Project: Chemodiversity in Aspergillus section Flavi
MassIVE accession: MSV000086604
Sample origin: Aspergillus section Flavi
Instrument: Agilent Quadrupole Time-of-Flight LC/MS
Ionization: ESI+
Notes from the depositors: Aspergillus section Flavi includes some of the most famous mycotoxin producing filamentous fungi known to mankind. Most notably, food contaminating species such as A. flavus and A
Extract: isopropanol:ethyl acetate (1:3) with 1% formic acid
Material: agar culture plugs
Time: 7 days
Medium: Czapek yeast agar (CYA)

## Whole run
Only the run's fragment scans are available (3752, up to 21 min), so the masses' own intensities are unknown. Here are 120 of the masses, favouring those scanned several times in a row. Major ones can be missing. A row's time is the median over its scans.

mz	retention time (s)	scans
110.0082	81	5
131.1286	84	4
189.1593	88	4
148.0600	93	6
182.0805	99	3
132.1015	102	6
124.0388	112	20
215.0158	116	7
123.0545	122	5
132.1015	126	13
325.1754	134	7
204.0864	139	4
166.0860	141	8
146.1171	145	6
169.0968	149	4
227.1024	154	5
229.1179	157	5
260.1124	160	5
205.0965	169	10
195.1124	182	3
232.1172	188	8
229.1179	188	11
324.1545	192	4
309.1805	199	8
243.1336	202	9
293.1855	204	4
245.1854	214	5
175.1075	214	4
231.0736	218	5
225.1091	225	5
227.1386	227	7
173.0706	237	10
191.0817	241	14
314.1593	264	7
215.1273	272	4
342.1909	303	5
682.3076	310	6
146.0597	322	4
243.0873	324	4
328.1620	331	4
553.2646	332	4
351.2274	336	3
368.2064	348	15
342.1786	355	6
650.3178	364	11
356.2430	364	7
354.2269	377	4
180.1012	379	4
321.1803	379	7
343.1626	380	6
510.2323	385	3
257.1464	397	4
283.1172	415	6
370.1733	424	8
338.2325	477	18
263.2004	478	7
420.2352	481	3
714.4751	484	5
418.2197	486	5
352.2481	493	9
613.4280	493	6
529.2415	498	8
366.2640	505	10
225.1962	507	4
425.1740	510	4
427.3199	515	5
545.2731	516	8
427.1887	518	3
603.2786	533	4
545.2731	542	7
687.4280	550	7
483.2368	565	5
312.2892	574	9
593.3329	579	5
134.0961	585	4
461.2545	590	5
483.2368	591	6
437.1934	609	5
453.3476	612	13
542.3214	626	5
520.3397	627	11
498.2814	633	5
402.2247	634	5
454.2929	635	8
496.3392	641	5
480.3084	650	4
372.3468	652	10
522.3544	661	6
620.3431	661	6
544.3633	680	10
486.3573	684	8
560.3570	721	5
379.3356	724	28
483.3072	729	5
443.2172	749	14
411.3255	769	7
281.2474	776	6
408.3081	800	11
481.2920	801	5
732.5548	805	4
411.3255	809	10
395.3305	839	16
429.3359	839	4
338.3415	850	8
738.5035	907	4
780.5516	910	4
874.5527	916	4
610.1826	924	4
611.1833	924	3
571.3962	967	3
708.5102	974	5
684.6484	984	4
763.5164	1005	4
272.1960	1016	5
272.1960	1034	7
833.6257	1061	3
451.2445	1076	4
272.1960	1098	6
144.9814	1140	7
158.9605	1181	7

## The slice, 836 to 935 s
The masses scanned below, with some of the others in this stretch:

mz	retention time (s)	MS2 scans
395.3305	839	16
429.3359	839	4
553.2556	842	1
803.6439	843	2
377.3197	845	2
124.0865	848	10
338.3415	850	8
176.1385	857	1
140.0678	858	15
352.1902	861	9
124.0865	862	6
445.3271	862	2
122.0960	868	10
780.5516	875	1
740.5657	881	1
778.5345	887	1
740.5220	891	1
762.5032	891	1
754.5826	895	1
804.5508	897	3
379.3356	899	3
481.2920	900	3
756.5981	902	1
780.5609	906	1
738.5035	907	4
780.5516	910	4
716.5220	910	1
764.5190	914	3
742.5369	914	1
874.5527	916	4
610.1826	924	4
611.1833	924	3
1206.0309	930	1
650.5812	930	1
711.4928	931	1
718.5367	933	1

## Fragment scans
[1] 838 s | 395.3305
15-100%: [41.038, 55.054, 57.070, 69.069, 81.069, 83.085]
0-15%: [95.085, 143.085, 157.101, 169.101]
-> Ion C28H43O+, likely [M+H]+ of C28H42O; structure open. (p = 0.79).
Peaks: 41.038: C3H5+; 55.054: C4H7+; 57.070: C4H9+; 69.069: C5H9+; 81.069: C6H9+; 83.085: C6H11+; 95.085: C7H11+; 143.085: C11H11+; 157.101: C12H13+; 169.101: C13H13+

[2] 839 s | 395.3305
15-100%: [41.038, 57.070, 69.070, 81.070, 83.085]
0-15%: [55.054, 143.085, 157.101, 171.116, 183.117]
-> Ion C28H43O+, likely [M+H]+ of C28H42O; structure open. (p = 0.80).
Peaks: 41.038: C3H5+; 55.054: C4H7+; 57.070: C4H9+; 69.070: C5H9+; 81.070: C6H9+; 83.085: C6H11+; 143.085: C11H11+; 157.101: C12H13+; 171.116: C13H15+; 183.117: C14H15+

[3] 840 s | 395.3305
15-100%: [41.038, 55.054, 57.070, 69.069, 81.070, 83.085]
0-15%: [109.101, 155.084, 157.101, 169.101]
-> Ion C28H43O+, likely [M+H]+ of C28H42O; structure open. (p = 0.79).
Peaks: 41.038: C3H5+; 55.054: C4H7+; 57.070: C4H9+; 69.069: C5H9+; 81.070: C6H9+; 83.085: C6H11+; 109.101: C8H13+; 155.084: C12H11+; 157.101: C12H13+; 169.101: C13H13+

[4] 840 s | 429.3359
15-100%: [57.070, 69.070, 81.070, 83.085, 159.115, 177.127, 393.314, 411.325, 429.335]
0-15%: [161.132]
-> Composition C28H45O3+; not identified further. (p = 1.00).
Peaks: 57.070: C4H9+; 69.070: C5H9+; 81.070: C6H9+; 83.085: C6H11+; 161.132: C12H17+; 177.127: C12H17O+; 393.314: C28H41O+ (loss of 2 H2O); 411.325: C28H43O2+ (loss of H2O); 429.335: precursor

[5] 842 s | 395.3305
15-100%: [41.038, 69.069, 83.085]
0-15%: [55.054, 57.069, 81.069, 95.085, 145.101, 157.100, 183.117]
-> Ion C28H43O+, likely [M+H]+ of C28H42O; structure open. (p = 0.78).
Peaks: 41.038: C3H5+; 55.054: C4H7+; 57.069: C4H9+; 69.069: C5H9+; 81.069: C6H9+; 83.085: C6H11+; 95.085: C7H11+; 145.101: C11H13+; 157.100: C12H13+

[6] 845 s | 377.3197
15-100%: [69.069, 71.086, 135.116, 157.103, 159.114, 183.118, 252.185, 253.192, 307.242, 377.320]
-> Best ion formula, uncertain: C28H41+. (p = 0.80). Likely class: Steroids and steroid derivatives.
Peaks: 69.069: C5H9+; 71.086: C5H11+; 135.116: C10H15+; 307.242: C23H31+ (loss of C5H10); 377.320: precursor

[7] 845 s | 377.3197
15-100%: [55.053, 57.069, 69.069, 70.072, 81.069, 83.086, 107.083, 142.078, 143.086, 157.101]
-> Best ion formula, uncertain: C28H41+. (p = 0.80).
Peaks: 57.069: C4H9+; 69.069: C5H9+; 81.069: C6H9+; 83.086: C6H11+; 142.078: C11H10+•; 143.086: C11H11+; 157.101: C12H13+

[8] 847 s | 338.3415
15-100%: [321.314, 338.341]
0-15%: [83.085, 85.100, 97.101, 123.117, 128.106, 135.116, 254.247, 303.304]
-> Ion C22H44NO+, likely [M+H]+ of C22H43NO; structure open. (p = 0.97). Likely class: Fatty Acyls.
Peaks: 83.085: C6H11+; 85.100: C6H13+; 97.101: C7H13+; 123.117: C9H15+; 128.106: C7H14NO+; 135.116: C10H15+; 254.247: C16H32NO+ (loss of C6H12); 303.304: C22H39+ (loss of H2O + NH3); 321.314: C22H41O+ (loss of NH3); 338.341: precursor

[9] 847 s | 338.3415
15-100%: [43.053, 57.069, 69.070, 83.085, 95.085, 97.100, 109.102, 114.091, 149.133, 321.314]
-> Ion C22H44NO+, likely [M+H]+ of C22H43NO; structure open. (p = 0.91). Likely class: Fatty Acyls.
Peaks: 43.053: C3H7+; 57.069: C4H9+; 69.070: C5H9+; 83.085: C6H11+; 95.085: C7H11+; 97.100: C7H13+; 114.091: C6H12NO+; 149.133: C11H17+; 321.314: C22H41O+ (loss of NH3)

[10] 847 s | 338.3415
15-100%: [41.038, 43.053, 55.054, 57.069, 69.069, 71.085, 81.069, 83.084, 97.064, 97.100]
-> Ion C22H44NO+, likely [M+H]+ of C22H43NO; structure open. (p = 0.92). Likely class: Fatty Acyls.
Peaks: 41.038: C3H5+; 43.053: C3H7+; 55.054: C4H7+; 57.069: C4H9+; 69.069: C5H9+; 71.085: C5H11+; 81.069: C6H9+; 83.084: C6H11+; 97.064: C6H9O+

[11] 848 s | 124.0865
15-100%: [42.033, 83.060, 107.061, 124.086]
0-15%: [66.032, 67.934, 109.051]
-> Composition C6H10N3+; not identified further. A better scan would help confirm this.

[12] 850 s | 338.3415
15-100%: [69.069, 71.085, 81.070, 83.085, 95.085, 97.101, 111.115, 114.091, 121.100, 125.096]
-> Tentatively the lipid FA 22:1 amide (C22H43NO, [M+H]+). (p = 0.54).
Peaks: 69.069: C5H9+; 71.085: C5H11+; 81.070: C6H9+; 83.085: C6H11+; 95.085: C7H11+; 97.101: C7H13+; 114.091: C6H12NO+; 121.100: C9H13+; 125.096: C8H13O+

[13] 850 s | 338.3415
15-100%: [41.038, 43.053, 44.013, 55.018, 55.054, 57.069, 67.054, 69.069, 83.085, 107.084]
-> Ion C22H44NO+, likely [M+H]+ of C22H43NO; structure open. (p = 0.91). Likely class: Fatty Acyls.
Peaks: 41.038: C3H5+; 43.053: C3H7+; 44.013: CH2NO+; 55.018: C3H3O+; 55.054: C4H7+; 57.069: C4H9+; 67.054: C5H7+; 69.069: C5H9+; 83.085: C6H11+

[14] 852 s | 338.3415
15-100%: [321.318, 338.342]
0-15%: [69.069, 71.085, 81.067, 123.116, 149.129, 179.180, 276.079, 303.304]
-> Composition C22H44NO+; not identified further.

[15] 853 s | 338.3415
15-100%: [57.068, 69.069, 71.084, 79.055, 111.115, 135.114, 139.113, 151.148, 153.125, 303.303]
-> Ion C22H44NO+, likely [M+H]+ of C22H43NO; structure open. (p = 0.81).
Peaks: 69.069: C5H9+; 71.084: C5H11+; 79.055: C6H7+; 151.148: C11H19+; 303.303: C22H39+ (loss of H2O + NH3)

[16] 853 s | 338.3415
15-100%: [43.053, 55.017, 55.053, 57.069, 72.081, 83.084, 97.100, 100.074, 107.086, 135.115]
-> Ion C22H44NO+, likely [M+H]+ of C22H43NO; structure open. (p = 0.88). Likely class: Fatty Acyls.
Peaks: 43.053: C3H7+; 55.017: C3H3O+; 57.069: C4H9+; 72.081: C4H10N+; 83.084: C6H11+; 97.100: C7H13+; 107.086: C8H11+

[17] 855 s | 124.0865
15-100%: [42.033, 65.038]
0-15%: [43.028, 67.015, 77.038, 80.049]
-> Tentatively 2-amino-4,6-dimethylpyrimidine, Cc1cc(C)nc(N)n1 (C6H9N3, [M+H]+). (p = 0.63).
Ranked candidates for C6H9N3 [M+H]+: 2-amino-4,6-dimethylpyrimidine, Cc1cc(C)nc(N)n1 (63%); not listed (37%)
Peaks: 42.033: C2H4N+ (loss of C4H6N2); 65.038: C5H5+ (loss of CH5N3); 80.049: C5H6N+ (loss of CH4N2)

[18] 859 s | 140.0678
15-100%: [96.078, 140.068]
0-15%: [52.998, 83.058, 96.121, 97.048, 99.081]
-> Ion C5H11NNaO2+, likely [M+Na]+ of C5H11NO2; structure open. A better scan would help confirm this. (p = 0.89).
Ranked candidates for C5H11NO2 [M+Na]+: 4-aminopentanoic acid, CC(N)CCC(=O)O (14%); NAE 3:0, CCC(=O)NCCO (3%); not listed (83%)
Peaks: 96.078: C4H11NNa+ (loss of CO2); 140.068: precursor

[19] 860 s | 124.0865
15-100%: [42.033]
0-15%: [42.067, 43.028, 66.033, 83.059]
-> Tentatively 3,3'-Iminobispropanenitrile, N#CCCNCCC#N (C6H9N3, [M+H]+). (p = 0.63).
Ranked candidates for C6H9N3 [M+H]+: 3,3'-Iminobispropanenitrile, N#CCCNCCC#N (63%); 2,5-dimethylpyrimidin-4-amine, Cc1ncc(C)c(N)n1 (8%); 2,4,6-trimethyl-1,3,5-triazine, Cc1nc(C)nc(C)n1 (5%); not listed (24%)
Peaks: 42.033: C2H4N+ (loss of C4H6N2); 83.059: C4H7N2+ (loss of C2H3N)

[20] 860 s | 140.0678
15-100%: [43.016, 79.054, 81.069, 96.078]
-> Best ion formula, uncertain: C5H11NNaO2+. A better scan would help confirm this. Much of the strong signal is not assigned to this ion.

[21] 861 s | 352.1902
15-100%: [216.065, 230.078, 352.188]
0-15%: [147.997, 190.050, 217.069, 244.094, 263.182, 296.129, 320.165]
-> Best ion formula, uncertain: C22H26NO3+. (p = 0.82).
Peaks: 190.050: C10H8NO3+; 216.065: C12H10NO3+; 296.129: C18H18NO3+ (loss of C4H8); 320.165: C21H22NO2+ (loss of CH4O); 352.188: precursor

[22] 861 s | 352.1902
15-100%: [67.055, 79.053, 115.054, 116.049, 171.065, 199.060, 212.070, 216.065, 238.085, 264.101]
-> Best ion formula, uncertain: C22H26NO3+. (p = 0.81).
Peaks: 79.053: C6H7+; 115.054: C9H7+; 116.049: C8H6N+; 212.070: C13H10NO2+; 216.065: C12H10NO3+; 238.085: C15H12NO2+; 264.101: C17H14NO2+ (loss of C5H12O)

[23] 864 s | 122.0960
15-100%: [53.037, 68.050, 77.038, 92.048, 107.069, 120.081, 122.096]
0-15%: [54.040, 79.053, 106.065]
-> Ion C8H12N+, likely [M+H]+ of C8H11N; structure open. (p = 0.92). Likely class: Pyridines and derivatives. A better scan would help confirm this.
Ranked candidates for C8H11N [M+H]+: 2,4,6-Trimethylpyridine, Cc1cc(C)nc(C)c1 (43%); 2,3,6-trimethylpyridine, Cc1ccc(C)c(C)n1 (6%); not listed (51%)
Peaks: 68.050: C4H6N+ (loss of C4H6); 77.038: C6H5+ (loss of C2H7N); 79.053: C6H7+ (loss of C2H5N); 92.048: C6H6N+ (loss of C2H6); 106.065: C7H8N+ (loss of CH4); 122.096: precursor

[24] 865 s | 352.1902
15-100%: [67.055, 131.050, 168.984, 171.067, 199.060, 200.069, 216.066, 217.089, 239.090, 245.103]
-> Composition C22H26NO3+; not identified further. A better scan would help confirm this. (p = 0.94).
Peaks: 67.055: C5H7+; 131.050: C9H7O+; 171.067: C11H9NO+•; 200.069: C12H10NO2+; 216.066: C12H10NO3+; 217.089: C16H11N+•; 245.103: C14H15NO3+•

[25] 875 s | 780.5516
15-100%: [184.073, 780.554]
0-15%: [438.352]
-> phosphatidylcholine; PC 36:5; C44H78NO8P; [M+H]+.
Peaks: 184.073: C5H15NO4P+; 780.554: precursor

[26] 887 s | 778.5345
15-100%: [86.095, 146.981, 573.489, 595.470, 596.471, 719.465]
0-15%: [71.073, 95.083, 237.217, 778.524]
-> Ion C42H78NNaO8P+, likely [M+Na]+ of C42H78NO8P; structure open. (p = 0.90). Likely class: Glycerophospholipids.
Peaks: 146.981: C2H5NaO4P+; 237.217: C14H30NaO+; 778.524: precursor

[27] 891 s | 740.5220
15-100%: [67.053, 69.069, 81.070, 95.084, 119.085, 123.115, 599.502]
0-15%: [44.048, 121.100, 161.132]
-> phosphatidylethanolamine; PE 36:4; C41H74NO8P; [M+H]+.
Peaks: 69.069: C5H9+; 81.070: C6H9+; 95.084: C7H11+; 119.085: C9H11+; 121.100: C9H13+; 161.132: C12H17+; 599.502: C39H67O4+

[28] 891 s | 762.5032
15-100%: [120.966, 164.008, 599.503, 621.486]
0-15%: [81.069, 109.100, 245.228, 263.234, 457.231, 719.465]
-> Elutes with scan 27, and the two masses fit one molecule, C41H74NO8P, as [M+H]+ there and [M+Na]+ here. So this ion is probably C41H74NNaO8P+.
Peaks: 81.069: C6H9+; 109.100: C8H13+; 164.008: C2H8NNaO4P+; 263.234: C16H32NaO+; 457.231: C21H39NaO7P+

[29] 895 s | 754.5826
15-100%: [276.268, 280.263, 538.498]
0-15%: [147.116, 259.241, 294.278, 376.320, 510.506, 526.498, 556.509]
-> Ion C43H80NO9+, likely [M+H]+ of C43H79NO9; structure open. (p = 0.90).
Peaks: 147.116: C11H15+; 259.241: C19H31+; 276.268: C19H34N+; 280.263: C18H34NO+; 294.278: C19H36NO+; 376.320: C24H42NO2+; 526.498: C36H64NO+; 556.509: C37H66NO2+

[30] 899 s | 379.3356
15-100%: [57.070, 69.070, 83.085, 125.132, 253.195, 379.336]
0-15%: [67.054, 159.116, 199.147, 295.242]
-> Composition C28H43+; not identified further. (p = 1.00). Likely class: Steroids and steroid derivatives.
Ranked candidates: Ergosterol, CC(C)C(C)C=CC(C)C1CCC2C3=CC=C4CC(O)CCC4(C)C3CCC21C as [M+H-H2O]+ (26%); CC(C)C(C)C=CC(C)C1CCC2C3C(O)C=C4CC(O)CCC4(C)C3CCC12C as [M+H-2H2O]+ (8%); CC1=C(C=CC2=CCCC3(C)C2CCC3C(C)C=CC(C)C(C)C)CC(O)CC1 as [M+H-H2O]+ (4%); ergosta-7,22-diene-3beta,6beta-diol, CC(C)C(C)C=CC(C)C1CCC2C3=CC(O)C4CC(O)CCC4(C)C3CCC21C as [M+H-2H2O]+ (3%); not listed (59%)
Peaks: 57.070: C4H9+; 67.054: C5H7+; 69.070: C5H9+; 83.085: C6H11+; 125.132: C9H17+; 159.116: C12H15+; 199.147: C15H19+; 253.195: C19H25+; 295.242: C22H31+ (loss of C6H12); 379.336: precursor

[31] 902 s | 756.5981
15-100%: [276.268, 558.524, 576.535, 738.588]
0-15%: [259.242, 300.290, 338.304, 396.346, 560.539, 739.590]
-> Ion C43H82NO9+, likely [M+H]+ of C43H81NO9; structure open. (p = 0.98). Likely class: Sphingolipids.
Peaks: 259.242: C19H31+; 276.268: C19H34N+; 300.290: C18H38NO2+; 338.304: C21H40NO2+; 396.346: C24H46NO3+; 558.524: C37H68NO2+; 560.539: C37H70NO2+; 576.535: C37H70NO3+; 738.588: C43H80NO8+ (loss of H2O)

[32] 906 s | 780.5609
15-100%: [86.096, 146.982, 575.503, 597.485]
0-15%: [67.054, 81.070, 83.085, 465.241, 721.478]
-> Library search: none. Formula: undetermined. Fragments with one fitting formula: 86.096 C5H12N+, 83.085 C6H11+, 81.070 C6H9+.

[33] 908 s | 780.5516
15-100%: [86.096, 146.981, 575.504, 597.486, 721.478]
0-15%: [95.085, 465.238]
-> Ion C42H80NNaO8P+, likely [M+Na]+ of C42H80NO8P; structure open. (p = 0.97). Likely class: Glycerophospholipids.
Peaks: 86.096: C5H12N+; 95.085: C7H11+; 146.981: C2H5NaO4P+; 721.478: C39H71NaO8P+ (loss of C3H9N)

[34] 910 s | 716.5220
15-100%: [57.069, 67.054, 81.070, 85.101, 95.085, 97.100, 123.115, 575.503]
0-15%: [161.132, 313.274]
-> PE 34:2, C39H74NO8P, [M+H]+; phosphatidylethanolamine by its class-specific fragments.
Peaks: 57.069: C4H9+; 67.054: C5H7+; 81.070: C6H9+; 85.101: C6H13+; 95.085: C7H11+; 97.100: C7H13+; 161.132: C12H17+; 313.274: C19H37O3+; 575.503: C37H67O4+

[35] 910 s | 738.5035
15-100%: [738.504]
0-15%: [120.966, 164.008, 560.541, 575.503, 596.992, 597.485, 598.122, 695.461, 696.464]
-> Comes out with scan 34, and together they fit one molecule, C39H74NO8P, as [M+H]+ there and [M+Na]+ here. So this ion is probably C39H74NNaO8P+.
Peaks: 164.008: C2H8NNaO4P+; 575.503: C37H67O4+; 695.461: C37H69NaO8P+ (loss of C2H5N); 738.504: precursor

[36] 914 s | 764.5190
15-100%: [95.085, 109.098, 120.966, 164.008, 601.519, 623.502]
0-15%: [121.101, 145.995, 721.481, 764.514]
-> Ion C41H76NNaO8P+, likely [M+Na]+ of C41H76NO8P; structure open. (p = 0.93). Likely class: Glycerophospholipids.
Peaks: 95.085: C7H11+; 121.101: C9H13+; 164.008: C2H8NNaO4P+; 601.519: C39H69O4+; 764.514: precursor

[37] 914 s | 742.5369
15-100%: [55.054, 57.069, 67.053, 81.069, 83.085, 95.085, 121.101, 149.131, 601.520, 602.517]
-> Appears at about the same time as scan 36, and the two masses fit one molecule, C41H76NO8P, as [M+Na]+ there and [M+H]+ here. Lipid: PE 36:3 (C41H76NO8P, [M+H]+).
Peaks: 55.054: C4H7+; 57.069: C4H9+; 67.053: C5H7+; 83.085: C6H11+; 95.085: C7H11+; 121.101: C9H13+; 601.520: C39H69O4+

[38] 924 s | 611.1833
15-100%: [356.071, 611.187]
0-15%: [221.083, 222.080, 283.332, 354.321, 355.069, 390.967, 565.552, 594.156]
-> Reads as siloxane background ion. A better scan would help confirm this. (p = 0.93)

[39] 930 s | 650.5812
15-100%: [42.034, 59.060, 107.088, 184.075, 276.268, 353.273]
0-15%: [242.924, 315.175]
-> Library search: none. Formula: undetermined. Fragments with one fitting formula: 59.060 C2H7N2+, 42.034 C2H4N+.

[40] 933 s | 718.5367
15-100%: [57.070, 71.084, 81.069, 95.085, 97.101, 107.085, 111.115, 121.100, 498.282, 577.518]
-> Level 3: PE 34:1 | C39H76NO8P | [M+H]+.
Peaks: 57.070: C4H9+; 71.084: C5H11+; 81.069: C6H9+; 95.085: C7H11+; 97.101: C7H13+; 107.085: C8H11+; 121.100: C9H13+; 577.518: C37H69O4+

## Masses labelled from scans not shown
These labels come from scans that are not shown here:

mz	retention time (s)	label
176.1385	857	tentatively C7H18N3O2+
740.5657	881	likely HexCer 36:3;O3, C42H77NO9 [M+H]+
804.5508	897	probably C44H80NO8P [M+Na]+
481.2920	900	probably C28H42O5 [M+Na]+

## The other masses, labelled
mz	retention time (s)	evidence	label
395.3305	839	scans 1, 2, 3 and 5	probably C28H42O [M+H]+
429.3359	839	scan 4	C28H45O3+
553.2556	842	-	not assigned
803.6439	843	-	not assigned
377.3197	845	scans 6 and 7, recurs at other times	tentatively C28H41+ (perhaps background, or a peak's tail)
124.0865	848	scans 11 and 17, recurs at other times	tentatively 2-amino-4,6-dimethylpyrimidine, C6H9N3 [M+H]+ (perhaps background, or a peak's tail)
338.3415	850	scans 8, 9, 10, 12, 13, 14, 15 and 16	tentatively FA 22:1 amide, C22H43NO [M+H]+, usually a lab contaminant
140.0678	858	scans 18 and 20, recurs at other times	probably C5H11NO2 [M+Na]+ (perhaps background, or a peak's tail)
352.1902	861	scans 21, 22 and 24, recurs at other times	tentatively C22H26NO3+ (perhaps background, or a peak's tail)
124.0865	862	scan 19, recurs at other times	tentatively 3,3'-Iminobispropanenitrile, C6H9N3 [M+H]+ (perhaps background, or a peak's tail)
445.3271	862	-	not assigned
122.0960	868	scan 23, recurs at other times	probably C8H11N [M+H]+ (perhaps background, or a peak's tail)
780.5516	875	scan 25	PC 36:5, C44H78NO8P [M+H]+
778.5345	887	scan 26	probably C42H78NO8P [M+Na]+
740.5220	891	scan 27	PE 36:4, C41H74NO8P [M+H]+
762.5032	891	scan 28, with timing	probably [M+Na]+ of the molecule that gives 740.5220 (PE 36:4)
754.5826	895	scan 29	probably C43H79NO9 [M+H]+
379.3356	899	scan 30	C28H43+
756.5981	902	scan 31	probably C43H81NO9 [M+H]+
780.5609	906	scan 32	not assigned
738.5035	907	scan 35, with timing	probably [M+Na]+ of the molecule that gives 716.5220 (PE 34:2)
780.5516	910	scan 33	probably C42H80NO8P [M+Na]+
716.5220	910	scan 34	PE 34:2, C39H74NO8P [M+H]+
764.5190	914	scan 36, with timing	probably [M+Na]+ of the molecule that gives 742.5369 (PE 36:3)
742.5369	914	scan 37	PE 36:3, C41H76NO8P [M+H]+
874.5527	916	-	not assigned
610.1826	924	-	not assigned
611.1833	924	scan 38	probably a siloxane background ion
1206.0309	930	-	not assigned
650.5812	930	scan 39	not assigned
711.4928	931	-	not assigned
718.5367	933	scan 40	PE 34:1, C39H76NO8P [M+H]+

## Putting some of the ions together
- At 891 s, 2 masses probably come from one molecule, PE 36:4 (C41H74NO8P): 740.5220 [M+H]+ and 762.5032 [M+Na]+.
- At 910 s, 2 masses probably come from one molecule, PE 34:2 (C39H74NO8P): 716.5220 [M+H]+ and 738.5035 [M+Na]+.
- At 914 s, 2 masses probably come from one molecule, PE 36:3 (C41H76NO8P): 742.5369 [M+H]+ and 764.5190 [M+Na]+.